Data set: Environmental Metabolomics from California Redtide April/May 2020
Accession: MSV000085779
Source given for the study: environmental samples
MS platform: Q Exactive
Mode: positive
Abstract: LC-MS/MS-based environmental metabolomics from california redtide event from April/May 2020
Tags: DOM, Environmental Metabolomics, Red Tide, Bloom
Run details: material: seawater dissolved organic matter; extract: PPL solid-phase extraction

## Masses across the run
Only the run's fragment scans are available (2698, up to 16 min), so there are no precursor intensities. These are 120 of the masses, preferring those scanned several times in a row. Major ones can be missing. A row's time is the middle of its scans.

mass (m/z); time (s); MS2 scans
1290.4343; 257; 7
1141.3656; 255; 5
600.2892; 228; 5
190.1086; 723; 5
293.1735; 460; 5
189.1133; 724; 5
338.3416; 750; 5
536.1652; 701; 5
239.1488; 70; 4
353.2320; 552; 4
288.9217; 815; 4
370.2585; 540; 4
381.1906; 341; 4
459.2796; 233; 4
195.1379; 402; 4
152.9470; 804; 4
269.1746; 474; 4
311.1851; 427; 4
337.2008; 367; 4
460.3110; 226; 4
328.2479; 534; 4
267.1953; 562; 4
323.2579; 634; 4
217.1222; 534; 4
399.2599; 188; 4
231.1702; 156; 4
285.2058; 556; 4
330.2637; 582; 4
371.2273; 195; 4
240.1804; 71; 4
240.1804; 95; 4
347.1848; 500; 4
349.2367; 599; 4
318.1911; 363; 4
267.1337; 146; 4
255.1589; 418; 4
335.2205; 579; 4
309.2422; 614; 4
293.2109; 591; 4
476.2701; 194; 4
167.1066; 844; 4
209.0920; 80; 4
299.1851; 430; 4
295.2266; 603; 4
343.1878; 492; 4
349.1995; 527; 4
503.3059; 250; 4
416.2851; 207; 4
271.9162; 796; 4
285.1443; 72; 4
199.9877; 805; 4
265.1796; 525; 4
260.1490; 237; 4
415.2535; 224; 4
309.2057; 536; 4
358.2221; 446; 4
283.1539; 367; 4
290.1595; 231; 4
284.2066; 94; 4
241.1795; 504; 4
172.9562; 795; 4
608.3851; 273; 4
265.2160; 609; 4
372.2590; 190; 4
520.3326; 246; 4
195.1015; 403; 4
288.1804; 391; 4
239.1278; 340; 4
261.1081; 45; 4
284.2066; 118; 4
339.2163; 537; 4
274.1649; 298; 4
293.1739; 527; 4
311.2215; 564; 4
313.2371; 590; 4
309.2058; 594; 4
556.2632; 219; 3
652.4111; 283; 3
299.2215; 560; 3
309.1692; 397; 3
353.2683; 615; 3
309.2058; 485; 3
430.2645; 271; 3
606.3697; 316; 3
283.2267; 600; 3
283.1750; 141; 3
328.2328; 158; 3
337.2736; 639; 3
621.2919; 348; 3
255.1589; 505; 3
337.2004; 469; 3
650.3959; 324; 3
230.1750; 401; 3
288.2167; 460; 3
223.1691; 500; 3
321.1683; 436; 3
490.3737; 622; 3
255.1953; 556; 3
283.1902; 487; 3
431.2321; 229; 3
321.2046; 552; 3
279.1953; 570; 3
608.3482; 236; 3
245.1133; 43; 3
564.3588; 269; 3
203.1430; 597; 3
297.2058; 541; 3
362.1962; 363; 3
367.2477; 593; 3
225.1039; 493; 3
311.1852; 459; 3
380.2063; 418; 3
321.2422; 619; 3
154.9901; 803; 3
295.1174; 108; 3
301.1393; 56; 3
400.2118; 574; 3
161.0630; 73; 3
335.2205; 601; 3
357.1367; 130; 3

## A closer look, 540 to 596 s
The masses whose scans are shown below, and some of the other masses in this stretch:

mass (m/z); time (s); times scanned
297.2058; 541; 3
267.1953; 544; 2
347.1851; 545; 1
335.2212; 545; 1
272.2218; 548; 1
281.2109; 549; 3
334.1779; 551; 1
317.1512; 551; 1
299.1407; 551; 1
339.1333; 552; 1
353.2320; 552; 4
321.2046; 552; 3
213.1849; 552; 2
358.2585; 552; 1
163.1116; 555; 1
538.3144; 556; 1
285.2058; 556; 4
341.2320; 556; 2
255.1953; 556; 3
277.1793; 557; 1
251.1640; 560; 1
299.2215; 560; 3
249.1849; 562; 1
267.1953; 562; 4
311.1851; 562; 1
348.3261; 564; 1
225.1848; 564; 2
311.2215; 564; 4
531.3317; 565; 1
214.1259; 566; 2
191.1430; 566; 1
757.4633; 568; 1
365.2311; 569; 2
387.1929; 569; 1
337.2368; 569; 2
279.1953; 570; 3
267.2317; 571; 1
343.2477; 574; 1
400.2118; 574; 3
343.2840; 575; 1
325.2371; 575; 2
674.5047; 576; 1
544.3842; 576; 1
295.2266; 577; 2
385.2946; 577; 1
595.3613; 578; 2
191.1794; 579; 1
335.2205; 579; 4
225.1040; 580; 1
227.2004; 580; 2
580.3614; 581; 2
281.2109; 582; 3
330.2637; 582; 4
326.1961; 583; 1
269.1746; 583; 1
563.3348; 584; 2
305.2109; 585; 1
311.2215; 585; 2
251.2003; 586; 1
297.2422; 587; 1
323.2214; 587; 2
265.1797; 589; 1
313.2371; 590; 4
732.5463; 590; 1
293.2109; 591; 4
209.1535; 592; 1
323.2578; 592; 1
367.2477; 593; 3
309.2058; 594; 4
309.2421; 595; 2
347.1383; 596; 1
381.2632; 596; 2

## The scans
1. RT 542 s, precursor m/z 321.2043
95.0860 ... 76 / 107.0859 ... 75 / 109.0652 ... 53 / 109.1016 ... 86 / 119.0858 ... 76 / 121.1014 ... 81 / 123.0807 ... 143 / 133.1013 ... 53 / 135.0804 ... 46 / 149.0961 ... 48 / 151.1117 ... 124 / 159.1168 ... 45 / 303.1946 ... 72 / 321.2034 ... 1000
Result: Best ion formula, uncertain: C17H30NaO4+.
Peak assignments: 95.0860 C7H11+; 107.0859 C8H11+; 109.0652 C7H9O+; 109.1016 C8H13+; 119.0858 C9H11+; 135.0804 C9H11O+; 149.0961 C10H13O+; 151.1117 C10H15O+; 159.1168 C12H15+; 321.2034 C17H30NaO4+ precursor

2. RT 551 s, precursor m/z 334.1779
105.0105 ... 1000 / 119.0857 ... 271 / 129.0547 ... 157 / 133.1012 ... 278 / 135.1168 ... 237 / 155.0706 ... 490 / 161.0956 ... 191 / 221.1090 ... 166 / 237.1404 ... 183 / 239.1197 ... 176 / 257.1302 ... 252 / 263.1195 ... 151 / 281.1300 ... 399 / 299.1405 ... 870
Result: Reads as calcium adduct ion (CaC13H30N2O5+).

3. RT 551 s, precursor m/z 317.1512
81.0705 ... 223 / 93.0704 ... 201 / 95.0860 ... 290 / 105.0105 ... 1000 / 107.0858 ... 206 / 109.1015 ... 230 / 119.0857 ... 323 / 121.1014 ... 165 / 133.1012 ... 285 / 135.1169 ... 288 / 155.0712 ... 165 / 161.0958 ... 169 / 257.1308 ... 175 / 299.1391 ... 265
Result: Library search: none. Candidate ion formulas, none certain: C15H26O5P+, score 0.36. Neutral losses: C2H4O2 to 257.1308. Small ions: 119.0857 C9H11+, 109.1015 C8H13+, 107.0858 C8H11+, 95.0860 C7H11+, 93.0704 C7H9+.

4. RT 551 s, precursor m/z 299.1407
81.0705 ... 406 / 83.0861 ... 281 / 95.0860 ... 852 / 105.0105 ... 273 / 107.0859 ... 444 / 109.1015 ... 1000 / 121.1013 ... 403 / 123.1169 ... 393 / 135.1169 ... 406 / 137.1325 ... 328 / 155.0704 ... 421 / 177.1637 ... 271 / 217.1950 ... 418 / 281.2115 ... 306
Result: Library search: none. Candidate ion formulas, none certain: C15H24O4P+, score 0.43. Small ions: 155.0704 C8H11O3+, 137.1325 C10H17+, 123.1169 C9H15+, 109.1015 C8H13+, 107.0859 C8H11+, 95.0860 C7H11+, 83.0861 C6H11+, 81.0705 C6H9+.

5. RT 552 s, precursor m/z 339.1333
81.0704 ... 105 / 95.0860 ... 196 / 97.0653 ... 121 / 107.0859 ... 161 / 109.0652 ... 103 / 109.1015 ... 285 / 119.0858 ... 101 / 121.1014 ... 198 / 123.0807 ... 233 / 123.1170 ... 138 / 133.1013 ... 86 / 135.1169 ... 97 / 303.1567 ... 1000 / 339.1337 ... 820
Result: C16H25ClNaO4+; most likely C16H25ClO4 as [M+Na]+. No structure assigned. A better scan would help confirm this.
Peak assignments: 81.0704 C6H9+; 95.0860 C7H11+; 97.0653 C6H9O+; 107.0859 C8H11+; 109.0652 C7H9O+; 109.1015 C8H13+; 119.0858 C9H11+; 123.1170 C9H15+; 303.1567 C16H24NaO4+ (HCl lost); 339.1337 C16H25ClNaO4+ precursor

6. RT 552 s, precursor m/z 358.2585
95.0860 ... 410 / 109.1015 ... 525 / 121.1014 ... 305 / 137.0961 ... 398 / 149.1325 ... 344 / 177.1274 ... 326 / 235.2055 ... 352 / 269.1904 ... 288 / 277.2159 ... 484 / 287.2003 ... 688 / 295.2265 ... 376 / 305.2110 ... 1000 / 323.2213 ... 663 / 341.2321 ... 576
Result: C19H36NO5+; most likely C19H32O5 as [M+NH4]+. No structure assigned.
Peak assignments: 95.0860 C7H11+; 109.1015 C8H13+; 149.1325 C11H17+; 177.1274 C12H17O+; 235.2055 C16H27O+; 269.1904 C19H25O+; 277.2159 C18H29O2+; 287.2003 C19H27O2+; 295.2265 C18H31O3+ (CH5NO2 lost); 305.2110 C19H29O3+ (2 H2O + NH3 lost); 323.2213 C19H31O4+ (H2O + NH3 lost); 341.2321 C19H33O5+ (NH3 lost)

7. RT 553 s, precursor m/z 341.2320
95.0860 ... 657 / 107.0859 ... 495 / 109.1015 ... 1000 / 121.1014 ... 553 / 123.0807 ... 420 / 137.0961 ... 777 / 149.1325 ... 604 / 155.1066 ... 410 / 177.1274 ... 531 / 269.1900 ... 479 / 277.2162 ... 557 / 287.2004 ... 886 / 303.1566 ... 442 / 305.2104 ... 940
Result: Comes out with scan 6, and together they fit one molecule, C19H32O5, as [M+NH4]+ there and [M+H]+ here. So this ion is probably C19H33O5+.
Peak assignments: 95.0860 C7H11+; 107.0859 C8H11+; 109.1015 C8H13+; 149.1325 C11H17+; 155.1066 C9H15O2+; 177.1274 C12H17O+; 269.1900 C19H25O+; 277.2162 C18H29O2+ (CH2O2 + H2O lost); 287.2004 C19H27O2+ (3 H2O lost)

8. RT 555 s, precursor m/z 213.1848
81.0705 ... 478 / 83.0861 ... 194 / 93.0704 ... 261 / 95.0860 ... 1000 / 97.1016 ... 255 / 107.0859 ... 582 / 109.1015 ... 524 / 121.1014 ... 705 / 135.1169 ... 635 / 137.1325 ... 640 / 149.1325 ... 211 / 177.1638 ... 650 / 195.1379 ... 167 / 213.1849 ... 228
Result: C13H25O2+; most likely C13H24O2 as [M+H]+. No structure assigned.
Peak assignments: 81.0705 C6H9+; 83.0861 C6H11+; 93.0704 C7H9+; 95.0860 C7H11+; 97.1016 C7H13+; 107.0859 C8H11+; 109.1015 C8H13+; 137.1325 C10H17+ (C3H8O2 lost); 149.1325 C11H17+; 177.1638 C13H21+ (2 H2O lost); 213.1849 C13H25O2+ precursor

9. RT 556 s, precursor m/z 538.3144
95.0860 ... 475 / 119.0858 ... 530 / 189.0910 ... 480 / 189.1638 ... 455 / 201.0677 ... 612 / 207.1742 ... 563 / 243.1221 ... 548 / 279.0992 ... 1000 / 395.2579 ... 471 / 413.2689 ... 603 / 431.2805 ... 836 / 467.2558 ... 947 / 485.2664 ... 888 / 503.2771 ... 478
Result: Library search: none. Candidate ion formulas, none certain: C25H49NO9P+, score 0.43. Neutral losses: H2O + NH3 to 503.2771. Small ions: 119.0858 C9H11+, 95.0860 C7H11+.

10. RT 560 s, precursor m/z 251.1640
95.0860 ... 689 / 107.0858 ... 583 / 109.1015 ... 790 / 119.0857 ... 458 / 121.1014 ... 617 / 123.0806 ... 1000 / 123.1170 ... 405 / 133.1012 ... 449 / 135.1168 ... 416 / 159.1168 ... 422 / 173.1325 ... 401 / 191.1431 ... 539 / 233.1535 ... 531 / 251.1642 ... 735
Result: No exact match. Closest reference: 5-hydroxyculmorin, CC1(C)C(O)CCC2(C)C3C(O)CC2(C)C(O)C31 ([M+H-H2O]+ 237.1849), shifted by +13.9793 (+O -H2). (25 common, 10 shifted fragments) Ion formula C15H23O3+. Probably CH2 oxidized to a carbonyl; the site is not known. The formula is firmer than the structure.
Peak assignments: 95.0860 C7H11+; 107.0858 C8H11+; 109.1015 C8H13+; 119.0857 C9H11+; 123.1170 C9H15+; 159.1168 C12H15+ (C3H8O3 lost); 173.1325 C13H17+ (C2H6O3 lost); 191.1431 C13H19O+ (C2H4O2 lost); 233.1535 C15H21O2+ (H2O lost); 251.1642 C15H23O3+ precursor

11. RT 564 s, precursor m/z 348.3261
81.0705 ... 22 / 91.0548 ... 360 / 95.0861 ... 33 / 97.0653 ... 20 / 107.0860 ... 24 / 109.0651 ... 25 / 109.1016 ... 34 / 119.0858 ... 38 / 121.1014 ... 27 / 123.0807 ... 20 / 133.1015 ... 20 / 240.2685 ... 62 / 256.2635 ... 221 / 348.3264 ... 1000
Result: C23H42NO+; most likely C23H42NO as [M]+. No structure assigned. Likely class: Benzene and substituted derivatives.
Peak assignments: 81.0705 C6H9+; 91.0548 C7H7+; 95.0861 C7H11+; 97.0653 C6H9O+; 107.0860 C8H11+; 109.0651 C7H9O+; 109.1016 C8H13+; 119.0858 C9H11+; 240.2685 C16H34N+; 256.2635 C16H34NO+ (C7H8 lost); 348.3264 C23H42NO+ precursor
Ranked candidates for C23H42NO [M]+: CCCCCCCCCCCCC(O)C[N+](C)(C)Cc1ccccc1 (in silico) 11%; none of these 89%

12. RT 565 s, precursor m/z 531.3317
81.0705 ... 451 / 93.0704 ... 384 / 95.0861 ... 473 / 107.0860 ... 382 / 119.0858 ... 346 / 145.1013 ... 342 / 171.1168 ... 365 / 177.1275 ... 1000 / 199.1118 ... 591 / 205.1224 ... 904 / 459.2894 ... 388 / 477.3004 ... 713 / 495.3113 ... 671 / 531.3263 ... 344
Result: Ion formula C31H47O7+; adduct and structure open.
Peak assignments: 81.0705 C6H9+; 93.0704 C7H9+; 95.0861 C7H11+; 107.0860 C8H11+; 119.0858 C9H11+; 145.1013 C11H13+; 171.1168 C13H15+; 177.1275 C12H17O+; 199.1118 C14H15O+; 205.1224 C13H17O2+; 459.2894 C31H39O3+; 477.3004 C31H41O4+ (3 H2O lost); 495.3113 C31H43O5+ (2 H2O lost); 531.3263 C31H47O7+ precursor

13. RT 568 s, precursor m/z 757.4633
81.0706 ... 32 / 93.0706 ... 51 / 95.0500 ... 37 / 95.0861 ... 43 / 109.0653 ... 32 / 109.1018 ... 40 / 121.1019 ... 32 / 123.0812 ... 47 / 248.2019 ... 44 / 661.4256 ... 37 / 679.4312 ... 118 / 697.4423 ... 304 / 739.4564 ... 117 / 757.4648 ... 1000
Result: C42H65N2O10+; most likely C42H64N2O10 as [M+H]+. No structure assigned.
Peak assignments: 81.0706 C6H9+; 93.0706 C7H9+; 95.0500 C6H7O+; 95.0861 C7H11+; 109.0653 C7H9O+; 109.1018 C8H13+; 248.2019 C16H26NO+; 679.4312 C40H59N2O7+ (C2H6O3 lost); 697.4423 C40H61N2O8+ (C2H4O2 lost); 757.4648 C42H65N2O10+ precursor

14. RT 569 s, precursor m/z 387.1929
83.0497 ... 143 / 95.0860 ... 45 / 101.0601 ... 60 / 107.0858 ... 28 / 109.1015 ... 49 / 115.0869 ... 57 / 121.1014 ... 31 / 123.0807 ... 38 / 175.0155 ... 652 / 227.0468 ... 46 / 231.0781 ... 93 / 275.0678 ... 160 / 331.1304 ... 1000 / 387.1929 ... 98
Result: Best ion formula, uncertain: C21H27N2O5+.

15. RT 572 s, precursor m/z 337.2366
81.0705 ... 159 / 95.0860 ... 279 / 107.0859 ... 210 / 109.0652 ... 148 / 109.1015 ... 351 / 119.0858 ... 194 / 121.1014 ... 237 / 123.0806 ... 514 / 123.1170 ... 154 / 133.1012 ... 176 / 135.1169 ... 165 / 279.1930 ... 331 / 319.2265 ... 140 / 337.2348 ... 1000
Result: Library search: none. No formula scored well. Neutral losses: H2O to 319.2265. Small ions: 123.1170 C9H15+, 119.0858 C9H11+, 109.1015 C8H13+, 109.0652 C7H9O+, 107.0859 C8H11+, 95.0860 C7H11+.

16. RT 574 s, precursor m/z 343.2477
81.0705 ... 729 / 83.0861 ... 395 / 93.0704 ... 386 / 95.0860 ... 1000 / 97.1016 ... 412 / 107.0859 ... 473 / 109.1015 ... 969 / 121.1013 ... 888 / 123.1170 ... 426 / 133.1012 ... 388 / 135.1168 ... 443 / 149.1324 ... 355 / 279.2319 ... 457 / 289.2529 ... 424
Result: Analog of FA 18:2;O; mass difference +46.0055, +CH2O2. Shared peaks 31, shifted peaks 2. Likely C19H34O5, observed as [M+H]+. Treat the relationship as a lead only.
Peak assignments: 81.0705 C6H9+; 83.0861 C6H11+; 93.0704 C7H9+; 95.0860 C7H11+; 97.1016 C7H13+; 107.0859 C8H11+; 109.1015 C8H13+; 123.1170 C9H15+; 149.1324 C11H17+; 279.2319 C18H31O2+ (CH2O2 + H2O lost)

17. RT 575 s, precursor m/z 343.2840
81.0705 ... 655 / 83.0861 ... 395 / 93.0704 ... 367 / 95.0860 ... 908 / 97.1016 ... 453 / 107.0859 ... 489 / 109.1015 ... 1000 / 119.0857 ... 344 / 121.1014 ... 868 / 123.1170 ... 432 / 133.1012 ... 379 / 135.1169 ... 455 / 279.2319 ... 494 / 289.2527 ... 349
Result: C20H39O4+; most likely C20H38O4 as [M+H]+. No structure assigned.
Peak assignments: 81.0705 C6H9+; 83.0861 C6H11+; 93.0704 C7H9+; 95.0860 C7H11+; 97.1016 C7H13+; 107.0859 C8H11+; 109.1015 C8H13+; 119.0857 C9H11+; 123.1170 C9H15+; 279.2319 C18H31O2+; 289.2527 C20H33O+ (3 H2O lost)

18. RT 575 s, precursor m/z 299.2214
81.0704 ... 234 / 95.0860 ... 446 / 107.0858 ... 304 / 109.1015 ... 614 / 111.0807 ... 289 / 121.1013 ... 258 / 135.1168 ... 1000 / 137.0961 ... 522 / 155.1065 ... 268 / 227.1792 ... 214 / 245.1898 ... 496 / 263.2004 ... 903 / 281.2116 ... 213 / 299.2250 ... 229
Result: Ion formula C17H31O4+; adduct and structure open.
Peak assignments: 81.0704 C6H9+; 95.0860 C7H11+; 107.0858 C8H11+; 109.1015 C8H13+; 111.0807 C7H11O+; 155.1065 C9H15O2+; 227.1792 C17H23+; 245.1898 C17H25O+ (3 H2O lost); 263.2004 C17H27O2+ (2 H2O lost); 281.2116 C17H29O3+ (H2O lost); 299.2250 C17H31O4+ precursor

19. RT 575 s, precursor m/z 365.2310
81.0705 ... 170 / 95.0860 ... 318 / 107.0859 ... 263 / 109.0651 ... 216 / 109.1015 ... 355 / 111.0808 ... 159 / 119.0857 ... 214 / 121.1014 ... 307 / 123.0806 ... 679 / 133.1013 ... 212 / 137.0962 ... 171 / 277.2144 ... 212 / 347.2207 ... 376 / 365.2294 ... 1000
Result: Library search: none. No formula scored well. Neutral losses: H2O to 347.2207. Small ions: 119.0857 C9H11+, 111.0808 C7H11O+, 109.1015 C8H13+, 109.0651 C7H9O+, 107.0859 C8H11+, 95.0860 C7H11+.

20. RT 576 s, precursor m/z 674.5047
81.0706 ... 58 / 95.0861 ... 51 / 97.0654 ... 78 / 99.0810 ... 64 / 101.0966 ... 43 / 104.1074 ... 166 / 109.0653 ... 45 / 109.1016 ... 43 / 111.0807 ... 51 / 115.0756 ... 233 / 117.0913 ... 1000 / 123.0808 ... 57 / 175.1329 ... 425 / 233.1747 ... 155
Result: Likely PPG (11), CC(O)COC(C)COC(C)COC(C)COC(C)COC(C)COC(C)COC(C)COC(C)COC(C)COC(C)CO or a close isomer (C33H68O12, [M+NH4]+). Likely class: Organooxygen compounds.
Peak assignments: 81.0706 C6H9+; 95.0861 C7H11+; 97.0654 C6H9O+; 99.0810 C6H11O+; 101.0966 C6H13O+; 109.0653 C7H9O+; 109.1016 C8H13+; 111.0807 C7H11O+; 115.0756 C6H11O2+; 117.0913 C6H13O2+; 175.1329 C9H19O3+; 233.1747 C12H25O4+
Ranked candidates for C33H68O12 [M+NH4]+: PPG (11), CC(O)COC(C)COC(C)COC(C)COC(C)COC(C)COC(C)COC(C)COC(C)COC(C)COC(C)CO 41%; none of these 59%

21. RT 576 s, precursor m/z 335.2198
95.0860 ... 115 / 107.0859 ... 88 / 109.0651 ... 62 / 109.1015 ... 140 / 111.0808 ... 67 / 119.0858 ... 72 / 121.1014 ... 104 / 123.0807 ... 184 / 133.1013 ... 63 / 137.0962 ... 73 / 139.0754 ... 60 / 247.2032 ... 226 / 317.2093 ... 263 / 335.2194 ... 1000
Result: C18H32NaO4+; most likely C18H32O4 as [M+Na]+. No structure assigned.
Peak assignments: 95.0860 C7H11+; 107.0859 C8H11+; 109.0651 C7H9O+; 109.1015 C8H13+; 111.0808 C7H11O+; 119.0858 C9H11+; 139.0754 C8H11O2+; 247.2032 C15H28NaO+ (C3H4O3 lost); 317.2093 C18H30NaO3+ (H2O lost); 335.2194 C18H32NaO4+ precursor

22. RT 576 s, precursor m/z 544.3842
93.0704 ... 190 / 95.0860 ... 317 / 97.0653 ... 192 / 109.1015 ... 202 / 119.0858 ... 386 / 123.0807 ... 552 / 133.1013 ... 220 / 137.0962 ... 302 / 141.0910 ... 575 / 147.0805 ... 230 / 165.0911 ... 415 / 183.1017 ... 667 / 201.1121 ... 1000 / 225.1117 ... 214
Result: C29H54NO8+; most likely C29H50O8 as [M+NH4]+. No structure assigned.
Peak assignments: 93.0704 C7H9+; 95.0860 C7H11+; 97.0653 C6H9O+; 109.1015 C8H13+; 119.0858 C9H11+; 141.0910 C8H13O2+; 147.0805 C10H11O+; 165.0911 C10H13O2+; 183.1017 C10H15O3+; 201.1121 C10H17O4+; 225.1117 C12H17O4+

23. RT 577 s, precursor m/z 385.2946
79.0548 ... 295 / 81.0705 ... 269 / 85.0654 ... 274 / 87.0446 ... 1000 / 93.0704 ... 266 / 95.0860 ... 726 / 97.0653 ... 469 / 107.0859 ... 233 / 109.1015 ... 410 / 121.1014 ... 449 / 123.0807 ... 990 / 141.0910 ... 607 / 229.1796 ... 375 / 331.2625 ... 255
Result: Best ion formula, uncertain: C22H41O5+.
Peak assignments: 79.0548 C6H7+; 81.0705 C6H9+; 85.0654 C5H9O+; 87.0446 C4H7O2+; 93.0704 C7H9+; 95.0860 C7H11+; 97.0653 C6H9O+; 107.0859 C8H11+; 109.1015 C8H13+; 141.0910 C8H13O2+; 229.1796 C13H25O3+

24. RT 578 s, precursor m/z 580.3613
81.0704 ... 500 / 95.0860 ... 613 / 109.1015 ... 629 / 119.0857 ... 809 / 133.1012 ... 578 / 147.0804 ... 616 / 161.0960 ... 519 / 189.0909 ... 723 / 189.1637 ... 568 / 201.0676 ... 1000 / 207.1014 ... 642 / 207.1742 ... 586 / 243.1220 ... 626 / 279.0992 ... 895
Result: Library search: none. Candidate ion formulas, none certain: C28H55NO9P+, score 0.54. The first would be C28H54NO9P as [M+H]+. If C28H55NO9P+: fragments: 279.0992 C11H20O6P+, 207.1742 C14H23O+, 207.1014 C12H15O3+, 201.0676 C9H14O3P+, 189.1637 C14H21+, 189.0909 C12H13O2+, 161.0960 C11H13O+, 147.0804 C10H11O+, 119.0857 C9H11+, 109.1015 C8H13+, 95.0860 C7H11+, 81.0704 C6H9+.

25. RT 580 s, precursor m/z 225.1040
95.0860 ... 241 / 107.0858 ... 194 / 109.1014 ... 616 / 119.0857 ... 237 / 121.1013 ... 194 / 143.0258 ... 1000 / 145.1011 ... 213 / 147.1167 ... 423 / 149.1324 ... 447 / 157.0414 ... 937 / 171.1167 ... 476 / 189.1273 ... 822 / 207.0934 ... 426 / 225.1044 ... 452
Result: C13H18ClO+; most likely C13H17ClO as [M+H]+. No structure assigned.
Peak assignments: 95.0860 C7H11+; 107.0858 C8H11+; 109.1014 C8H13+; 119.0857 C9H11+; 143.0258 C7H8ClO+ (C6H10 lost); 145.1011 C11H13+ (C2H5ClO lost); 149.1324 C11H17+ (C2HClO lost); 157.0414 C8H10ClO+ (C5H8 lost); 171.1167 C13H15+; 189.1273 C13H17O+ (HCl lost); 207.0934 C13H16Cl+ (H2O lost); 225.1044 C13H18ClO+ precursor

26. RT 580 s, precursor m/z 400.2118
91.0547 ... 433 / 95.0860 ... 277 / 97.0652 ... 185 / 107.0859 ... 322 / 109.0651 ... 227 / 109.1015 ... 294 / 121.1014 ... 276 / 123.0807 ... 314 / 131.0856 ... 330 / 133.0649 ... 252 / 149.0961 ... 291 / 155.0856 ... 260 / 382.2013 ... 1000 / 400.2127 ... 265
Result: Ion formula C23H30NO5+; adduct and structure open.
Peak assignments: 91.0547 C7H7+; 95.0860 C7H11+; 97.0652 C6H9O+; 107.0859 C8H11+; 109.0651 C7H9O+; 109.1015 C8H13+; 131.0856 C10H11+; 133.0649 C9H9O+; 149.0961 C10H13O+; 155.0856 C12H11+; 382.2013 C23H28NO4+ (H2O lost); 400.2127 C23H30NO5+ precursor

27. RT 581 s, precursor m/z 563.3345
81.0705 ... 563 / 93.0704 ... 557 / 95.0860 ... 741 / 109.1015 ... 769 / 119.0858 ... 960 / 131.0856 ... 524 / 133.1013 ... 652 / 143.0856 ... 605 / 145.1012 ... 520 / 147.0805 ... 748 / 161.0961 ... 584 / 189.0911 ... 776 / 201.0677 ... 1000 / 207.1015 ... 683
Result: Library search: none. Candidate ion formulas, none certain: C28H52O9P+, score 0.32. Small ions: 145.1012 C11H13+, 143.0856 C11H11+, 131.0856 C10H11+, 119.0858 C9H11+, 109.1015 C8H13+, 95.0860 C7H11+, 93.0704 C7H9+.

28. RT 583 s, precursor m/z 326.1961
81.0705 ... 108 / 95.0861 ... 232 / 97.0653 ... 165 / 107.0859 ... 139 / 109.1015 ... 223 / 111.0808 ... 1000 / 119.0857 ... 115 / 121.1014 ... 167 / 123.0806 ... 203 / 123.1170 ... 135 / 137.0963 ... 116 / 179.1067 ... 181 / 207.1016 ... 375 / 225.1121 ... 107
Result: Best ion formula, uncertain: C17H28NO5+.
Peak assignments: 81.0705 C6H9+; 95.0861 C7H11+; 97.0653 C6H9O+; 107.0859 C8H11+; 109.1015 C8H13+; 111.0808 C7H11O+; 119.0857 C9H11+; 123.1170 C9H15+; 179.1067 C11H15O2+; 207.1016 C12H15O3+; 225.1121 C12H17O4+

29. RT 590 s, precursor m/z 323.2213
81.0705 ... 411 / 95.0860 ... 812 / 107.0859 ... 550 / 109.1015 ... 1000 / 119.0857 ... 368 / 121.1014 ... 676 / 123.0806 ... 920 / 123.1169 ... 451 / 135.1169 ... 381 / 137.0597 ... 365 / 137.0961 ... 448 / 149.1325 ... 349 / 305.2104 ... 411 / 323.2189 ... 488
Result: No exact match. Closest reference: FA 18:4;O ([M+H]+ 293.2111), shifted by +30.0106 (+CH2O). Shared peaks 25, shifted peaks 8. That gives C19H30O4 ([M+H]+). The link is tentative.
Peak assignments: 81.0705 C6H9+; 95.0860 C7H11+; 107.0859 C8H11+; 109.1015 C8H13+; 119.0857 C9H11+; 123.1169 C9H15+; 137.0597 C8H9O2+; 323.2189 C19H31O4+ precursor

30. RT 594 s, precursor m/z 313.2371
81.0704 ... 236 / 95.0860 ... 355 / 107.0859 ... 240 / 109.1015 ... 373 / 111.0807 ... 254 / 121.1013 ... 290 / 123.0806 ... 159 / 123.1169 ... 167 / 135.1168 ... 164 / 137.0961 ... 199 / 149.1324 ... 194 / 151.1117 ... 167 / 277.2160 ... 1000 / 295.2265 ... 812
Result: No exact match. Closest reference: FA 18:2;O3 ([M+H-H2O]+ 311.2217), shifted by +2.0157 (+H2). (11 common, 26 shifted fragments) Ion formula C18H33O4+. Probably two more hydrogens (a reduced form); the site is not known. The formula is firmer than the structure.
Peak assignments: 81.0704 C6H9+; 95.0860 C7H11+; 107.0859 C8H11+; 109.1015 C8H13+; 111.0807 C7H11O+; 123.1169 C9H15+; 149.1324 C11H17+; 151.1117 C10H15O+; 277.2160 C18H29O2+ (2 H2O lost); 295.2265 C18H31O3+ (H2O lost)

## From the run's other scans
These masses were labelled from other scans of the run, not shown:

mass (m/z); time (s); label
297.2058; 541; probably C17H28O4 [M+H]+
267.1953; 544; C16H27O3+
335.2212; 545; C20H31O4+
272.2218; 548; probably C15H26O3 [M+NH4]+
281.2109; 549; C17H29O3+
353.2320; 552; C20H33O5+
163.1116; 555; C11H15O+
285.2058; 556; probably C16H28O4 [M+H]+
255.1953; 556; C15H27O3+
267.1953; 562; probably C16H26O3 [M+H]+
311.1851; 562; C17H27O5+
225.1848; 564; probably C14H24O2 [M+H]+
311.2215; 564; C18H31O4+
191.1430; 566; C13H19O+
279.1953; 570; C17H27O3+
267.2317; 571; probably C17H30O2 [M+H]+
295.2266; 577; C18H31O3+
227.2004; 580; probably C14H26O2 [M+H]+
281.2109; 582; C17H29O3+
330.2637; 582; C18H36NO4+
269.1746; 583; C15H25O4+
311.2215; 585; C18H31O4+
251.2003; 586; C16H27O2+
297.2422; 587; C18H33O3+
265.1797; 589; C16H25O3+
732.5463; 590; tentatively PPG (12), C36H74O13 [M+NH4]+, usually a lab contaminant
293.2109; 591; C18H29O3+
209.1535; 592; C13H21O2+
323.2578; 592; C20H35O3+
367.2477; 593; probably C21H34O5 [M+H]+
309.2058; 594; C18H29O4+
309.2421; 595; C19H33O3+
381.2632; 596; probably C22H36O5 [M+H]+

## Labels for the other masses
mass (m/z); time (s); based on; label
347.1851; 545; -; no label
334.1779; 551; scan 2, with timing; probably [M+NH4]+ of the molecule that gives 339.1333 (C16H25ClO4)
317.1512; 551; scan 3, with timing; probably [M+H]+ of the molecule that gives 339.1333 (C16H25ClO4)
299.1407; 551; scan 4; no label
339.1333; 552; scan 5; probably C16H25ClO4 [M+Na]+
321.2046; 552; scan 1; tentatively C17H30NaO4+
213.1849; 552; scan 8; probably C13H24O2 [M+H]+
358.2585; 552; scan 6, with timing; probably [M+NH4]+ of the molecule that gives 341.2320 (C19H32O5)
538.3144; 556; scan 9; no label
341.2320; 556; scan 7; probably C19H32O5 [M+H]+
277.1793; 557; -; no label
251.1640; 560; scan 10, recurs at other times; C15H23O3+ (perhaps background, or a peak's tail)
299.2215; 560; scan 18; C17H31O4+
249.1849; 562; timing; probably [M+H-H2O]+ of the molecule that gives 267.1953 (C16H26O3)
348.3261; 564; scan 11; probably C23H42NO [M]+
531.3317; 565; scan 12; C31H47O7+
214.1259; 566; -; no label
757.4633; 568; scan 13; probably C42H64N2O10 [M+H]+
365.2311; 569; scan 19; no label
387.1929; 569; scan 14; tentatively C21H27N2O5+
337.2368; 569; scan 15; no label
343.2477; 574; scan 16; probably C19H34O5 [M+H]+
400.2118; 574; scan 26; C23H30NO5+
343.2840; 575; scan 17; probably C20H38O4 [M+H]+
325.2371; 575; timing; probably [M+H-H2O]+ of the molecule that gives 343.2477 (C19H34O5)
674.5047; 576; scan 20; likely PPG (11) or an isomer, C33H68O12 [M+NH4]+, usually a lab contaminant
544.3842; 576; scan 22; probably C29H50O8 [M+NH4]+
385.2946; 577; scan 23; tentatively C22H41O5+
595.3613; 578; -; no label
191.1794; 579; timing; probably [M+H-2H2O]+ of the molecule that gives 227.2004 (C14H26O2)
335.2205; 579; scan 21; probably C18H32O4 [M+Na]+
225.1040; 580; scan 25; probably C13H17ClO [M+H]+
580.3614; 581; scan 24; no label
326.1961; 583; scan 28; tentatively C17H28NO5+
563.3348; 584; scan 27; no label
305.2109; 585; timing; probably [M+H-H2O]+ of the molecule that gives 323.2214 (C19H30O4)
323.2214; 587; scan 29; probably C19H30O4 [M+H]+
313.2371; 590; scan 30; C18H33O4+
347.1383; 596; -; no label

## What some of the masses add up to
- At 552 s, 3 masses probably come from one molecule, C16H25ClO4: 339.1333 [M+Na]+, 317.1512 [M+H]+ and 334.1779 [M+NH4]+.
- At 556 s, 2 masses probably come from one molecule, C19H32O5: 341.2320 [M+H]+ and 358.2585 [M+NH4]+.
- At 562 s, 2 masses probably come from one molecule, C16H26O3: 267.1953 [M+H]+ and 249.1849 [M+H-H2O]+.
- At 574 s, 2 masses probably come from one molecule, C19H34O5: 343.2477 [M+H]+ and 325.2371 [M+H-H2O]+.
- At 580 s, 2 masses probably come from one molecule, C14H26O2: 227.2004 [M+H]+ and 191.1794 [M+H-2H2O]+.
- At 587 s, 2 masses probably come from one molecule, C19H30O4: 323.2214 [M+H]+ and 305.2109 [M+H-H2O]+.